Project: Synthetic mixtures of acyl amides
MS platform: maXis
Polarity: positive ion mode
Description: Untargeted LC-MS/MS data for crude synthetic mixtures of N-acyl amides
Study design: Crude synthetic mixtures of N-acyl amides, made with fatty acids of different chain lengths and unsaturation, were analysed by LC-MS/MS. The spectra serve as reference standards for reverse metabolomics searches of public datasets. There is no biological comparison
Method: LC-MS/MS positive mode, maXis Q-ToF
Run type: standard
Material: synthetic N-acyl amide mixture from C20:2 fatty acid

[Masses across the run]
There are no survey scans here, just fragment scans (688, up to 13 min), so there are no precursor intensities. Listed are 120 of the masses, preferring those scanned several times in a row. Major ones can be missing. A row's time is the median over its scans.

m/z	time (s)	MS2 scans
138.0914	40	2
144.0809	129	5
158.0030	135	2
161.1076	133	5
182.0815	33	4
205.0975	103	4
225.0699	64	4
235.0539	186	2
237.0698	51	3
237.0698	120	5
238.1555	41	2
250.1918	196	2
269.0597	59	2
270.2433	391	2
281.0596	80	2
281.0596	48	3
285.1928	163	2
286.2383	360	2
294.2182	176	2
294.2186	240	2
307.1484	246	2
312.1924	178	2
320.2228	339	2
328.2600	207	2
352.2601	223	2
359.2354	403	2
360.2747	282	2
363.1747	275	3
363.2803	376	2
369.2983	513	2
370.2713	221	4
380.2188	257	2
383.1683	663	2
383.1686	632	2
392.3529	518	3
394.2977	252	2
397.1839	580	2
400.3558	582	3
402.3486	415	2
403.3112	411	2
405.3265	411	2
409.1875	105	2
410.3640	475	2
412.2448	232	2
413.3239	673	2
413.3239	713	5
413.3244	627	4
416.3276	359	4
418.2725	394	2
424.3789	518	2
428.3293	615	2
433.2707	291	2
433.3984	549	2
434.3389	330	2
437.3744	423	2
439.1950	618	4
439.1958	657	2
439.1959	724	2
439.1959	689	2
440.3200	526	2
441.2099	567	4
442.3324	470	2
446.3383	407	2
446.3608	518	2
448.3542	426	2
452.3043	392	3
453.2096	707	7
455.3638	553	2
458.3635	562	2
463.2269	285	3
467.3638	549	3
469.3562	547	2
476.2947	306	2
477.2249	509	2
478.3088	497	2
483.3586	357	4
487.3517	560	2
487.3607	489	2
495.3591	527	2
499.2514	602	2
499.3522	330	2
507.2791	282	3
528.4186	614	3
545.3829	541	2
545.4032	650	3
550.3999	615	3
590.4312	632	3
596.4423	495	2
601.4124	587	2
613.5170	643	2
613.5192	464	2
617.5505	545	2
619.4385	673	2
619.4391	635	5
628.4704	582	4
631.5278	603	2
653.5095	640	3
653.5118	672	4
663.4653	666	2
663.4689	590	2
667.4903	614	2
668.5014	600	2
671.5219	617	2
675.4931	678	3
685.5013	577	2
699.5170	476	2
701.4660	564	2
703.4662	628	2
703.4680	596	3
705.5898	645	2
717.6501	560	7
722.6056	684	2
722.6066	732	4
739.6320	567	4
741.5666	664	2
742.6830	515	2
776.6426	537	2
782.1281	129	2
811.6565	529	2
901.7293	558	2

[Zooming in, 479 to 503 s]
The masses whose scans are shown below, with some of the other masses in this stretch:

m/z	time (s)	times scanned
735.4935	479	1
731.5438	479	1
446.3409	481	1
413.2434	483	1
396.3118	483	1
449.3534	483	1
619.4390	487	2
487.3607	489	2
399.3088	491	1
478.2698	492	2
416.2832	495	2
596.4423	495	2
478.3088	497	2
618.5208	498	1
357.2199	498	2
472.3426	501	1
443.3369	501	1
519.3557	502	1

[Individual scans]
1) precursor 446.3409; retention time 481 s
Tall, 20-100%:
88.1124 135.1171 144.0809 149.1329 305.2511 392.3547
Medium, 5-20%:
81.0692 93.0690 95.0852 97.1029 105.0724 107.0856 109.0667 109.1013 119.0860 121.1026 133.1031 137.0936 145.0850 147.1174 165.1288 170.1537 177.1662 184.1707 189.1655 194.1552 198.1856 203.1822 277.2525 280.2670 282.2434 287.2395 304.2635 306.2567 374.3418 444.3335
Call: By mass alone: 170.1537 C10H20NO+, 149.1329 C11H17+, 147.1174 C11H15+, 135.1171 C10H15+, 119.0860 C9H11+, 109.1013 C8H13+, 107.0856 C8H11+, 95.0852 C7H11+, 88.1124 C5H14N+. No confident formula. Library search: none.

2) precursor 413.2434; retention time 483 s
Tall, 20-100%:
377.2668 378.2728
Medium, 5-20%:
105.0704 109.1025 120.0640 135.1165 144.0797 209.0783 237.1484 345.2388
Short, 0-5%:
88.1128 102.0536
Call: Ion formula probably C21H39ClNaO4+.
Peak formulas, by exact mass:
  105.0704 C8H9+
  135.1165 C10H15+
  209.0783 C9H14NaO4+
  377.2668 C21H38NaO4+

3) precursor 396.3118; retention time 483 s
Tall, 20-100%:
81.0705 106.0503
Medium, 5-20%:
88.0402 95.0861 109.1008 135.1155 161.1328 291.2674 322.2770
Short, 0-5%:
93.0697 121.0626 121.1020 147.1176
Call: C23H41NO4, seen as [M+H]+: FA 20:2 amide of serine.
Peak formulas, by exact mass:
  81.0705 C6H9+
  88.0402 C3H6NO2+
  93.0697 C7H9+
  95.0861 C7H11+
  106.0503 C3H8NO3+
  109.1008 C8H13+
  121.1020 C9H13+
  147.1176 C11H15+
  161.1328 C12H17+

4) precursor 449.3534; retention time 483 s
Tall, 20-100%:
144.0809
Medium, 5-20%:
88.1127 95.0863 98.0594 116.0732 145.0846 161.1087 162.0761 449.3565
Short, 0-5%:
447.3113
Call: Formula candidates: C30H45N2O+, score 0.61. The first would be C30H44N2O as [M+H]+. If C30H45N2O+: peaks explained: 98.0594 C5H8NO+, 95.0863 C7H11+, 88.1127 C5H14N+. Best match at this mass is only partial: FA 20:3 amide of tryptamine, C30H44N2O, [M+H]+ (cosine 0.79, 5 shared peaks).

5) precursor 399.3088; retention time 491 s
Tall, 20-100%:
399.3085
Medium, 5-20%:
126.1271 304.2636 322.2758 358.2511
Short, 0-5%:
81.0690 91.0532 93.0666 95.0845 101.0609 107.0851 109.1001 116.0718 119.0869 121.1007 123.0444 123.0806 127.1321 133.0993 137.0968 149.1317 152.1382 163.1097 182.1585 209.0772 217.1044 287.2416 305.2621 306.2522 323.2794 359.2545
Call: By mass alone: 123.0444 C7H7O2+, 107.0851 C8H11+. No confident formula. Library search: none.

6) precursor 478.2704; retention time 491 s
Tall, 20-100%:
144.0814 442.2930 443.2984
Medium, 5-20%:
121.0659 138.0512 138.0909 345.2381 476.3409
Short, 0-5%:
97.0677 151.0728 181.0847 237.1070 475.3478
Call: Losses from the precursor: HCl to 442.2930. By mass alone: 138.0909 C8H12NO+. No confident formula. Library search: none.

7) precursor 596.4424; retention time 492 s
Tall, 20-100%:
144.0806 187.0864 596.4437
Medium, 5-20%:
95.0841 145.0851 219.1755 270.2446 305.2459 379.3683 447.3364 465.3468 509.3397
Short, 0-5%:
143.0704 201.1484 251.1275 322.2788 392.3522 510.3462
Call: Formula candidates: C36H58N3O4+, score 0.20. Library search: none.

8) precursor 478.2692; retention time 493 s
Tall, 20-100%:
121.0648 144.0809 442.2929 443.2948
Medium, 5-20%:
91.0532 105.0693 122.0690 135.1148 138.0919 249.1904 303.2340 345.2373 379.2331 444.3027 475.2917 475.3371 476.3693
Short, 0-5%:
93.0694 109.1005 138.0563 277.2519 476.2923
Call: Losses from the precursor: HCl to 442.2929. By mass alone: 138.0919 C8H12NO+, 121.0648 C8H9O+. No confident formula. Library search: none.

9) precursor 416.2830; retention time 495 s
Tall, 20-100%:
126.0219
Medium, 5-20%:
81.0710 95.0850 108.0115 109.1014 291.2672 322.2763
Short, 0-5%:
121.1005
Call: Likely formula C22H41NO4S ([M+H]+, ion C22H42NO4S+).
Peak formulas, by exact mass:
  95.0850 C7H11+
  108.0115 C2H6NO2S+
  109.1014 C8H13+
  121.1005 C9H13+
  126.0219 C2H8NO3S+

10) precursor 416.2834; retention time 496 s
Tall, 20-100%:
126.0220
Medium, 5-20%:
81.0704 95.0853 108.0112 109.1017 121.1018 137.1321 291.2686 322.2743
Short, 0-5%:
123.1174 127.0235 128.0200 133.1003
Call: Likely formula C22H41NO4S ([M+H]+, ion C22H42NO4S+).
Peak formulas, by exact mass:
  81.0704 C6H9+
  95.0853 C7H11+
  108.0112 C2H6NO2S+
  109.1017 C8H13+
  121.1018 C9H13+
  123.1174 C9H15+
  126.0220 C2H8NO3S+
  133.1003 C10H13+
  137.1321 C10H17+
  291.2686 C20H35O+
  322.2743 C20H36NO2+

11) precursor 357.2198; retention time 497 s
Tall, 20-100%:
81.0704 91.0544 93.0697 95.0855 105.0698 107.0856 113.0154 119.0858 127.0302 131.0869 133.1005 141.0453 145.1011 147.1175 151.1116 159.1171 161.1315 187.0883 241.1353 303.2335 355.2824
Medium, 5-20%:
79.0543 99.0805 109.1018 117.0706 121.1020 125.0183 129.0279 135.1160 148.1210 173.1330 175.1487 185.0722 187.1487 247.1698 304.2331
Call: By mass alone: 173.1330 C13H17+, 159.1171 C12H15+, 151.1116 C10H15O+, 147.1175 C11H15+, 145.1011 C11H13+, 141.0453 C9H5N2+, 119.0858 C9H11+, 107.0856 C8H11+, 105.0698 C8H9+, 99.0805 C6H11O+, 95.0855 C7H11+, 93.0697 C7H9+, 91.0544 C7H7+, 81.0704 C6H9+, 79.0543 C6H7+. Often a marker: 91.0544 (benzyl or tropylium); isomers are possible. No confident formula. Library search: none.

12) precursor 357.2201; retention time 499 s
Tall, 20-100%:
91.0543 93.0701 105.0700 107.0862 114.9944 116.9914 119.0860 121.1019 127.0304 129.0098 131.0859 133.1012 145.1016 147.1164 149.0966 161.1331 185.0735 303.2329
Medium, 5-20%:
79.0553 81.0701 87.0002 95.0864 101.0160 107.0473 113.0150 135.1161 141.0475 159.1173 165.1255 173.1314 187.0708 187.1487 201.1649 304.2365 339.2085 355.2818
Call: Losses from the precursor: H2O to 339.2085. By mass alone: 161.1331 C12H17+, 159.1173 C12H15+, 149.0966 C10H13O+, 147.1164 C11H15+, 145.1016 C11H13+, 133.1012 C10H13+, 131.0859 C10H11+, 119.0860 C9H11+, 105.0700 C8H9+, 93.0701 C7H9+, 91.0543 C7H7+, 81.0701 C6H9+. Often a marker: 91.0543 (benzyl or tropylium); isomers are possible. No confident formula. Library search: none.

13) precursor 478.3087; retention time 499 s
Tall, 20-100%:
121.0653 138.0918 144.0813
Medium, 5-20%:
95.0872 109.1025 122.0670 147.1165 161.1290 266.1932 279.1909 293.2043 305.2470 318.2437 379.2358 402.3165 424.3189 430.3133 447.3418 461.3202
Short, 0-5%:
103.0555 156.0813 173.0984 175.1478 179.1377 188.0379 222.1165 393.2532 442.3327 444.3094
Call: By mass alone: 161.1290 C7H17N2O2+, 147.1165 C11H15+, 138.0918 C8H12NO+, 121.0653 C8H9O+. No confident formula. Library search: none.

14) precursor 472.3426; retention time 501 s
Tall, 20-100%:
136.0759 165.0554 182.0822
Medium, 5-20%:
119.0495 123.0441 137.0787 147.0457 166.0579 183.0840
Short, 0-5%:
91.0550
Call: The ion is C29H46NO4+.
Peak formulas, by exact mass:
  91.0550 C7H7+
  119.0495 C8H7O+
  123.0441 C7H7O2+
  136.0759 C8H10NO+
  165.0554 C9H9O3+
  182.0822 C9H12NO3+

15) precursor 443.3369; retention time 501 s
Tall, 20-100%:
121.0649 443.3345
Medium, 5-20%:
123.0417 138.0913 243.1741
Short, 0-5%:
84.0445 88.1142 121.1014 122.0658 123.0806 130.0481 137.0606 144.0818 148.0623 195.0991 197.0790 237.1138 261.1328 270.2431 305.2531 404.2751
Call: By mass alone: 148.0623 C6H6N5+, 138.0913 C8H12NO+, 123.0806 C8H11O+, 121.1014 C9H13+, 121.0649 C8H9O+, 84.0445 C4H6NO+. No confident formula. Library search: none.

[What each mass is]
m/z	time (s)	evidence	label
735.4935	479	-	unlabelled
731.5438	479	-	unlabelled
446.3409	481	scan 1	unlabelled
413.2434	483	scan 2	tentatively C21H39ClNaO4+
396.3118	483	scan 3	putatively FA 20:2 amide of serine, C23H41NO4 [M+H]+
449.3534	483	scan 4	unlabelled
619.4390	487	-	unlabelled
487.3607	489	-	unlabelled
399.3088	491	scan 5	unlabelled
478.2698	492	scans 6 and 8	unlabelled
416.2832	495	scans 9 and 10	probably C22H41NO4S [M+H]+
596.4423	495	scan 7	unlabelled
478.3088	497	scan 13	unlabelled
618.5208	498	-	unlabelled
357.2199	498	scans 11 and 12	unlabelled
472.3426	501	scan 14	C29H46NO4+
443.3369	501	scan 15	unlabelled
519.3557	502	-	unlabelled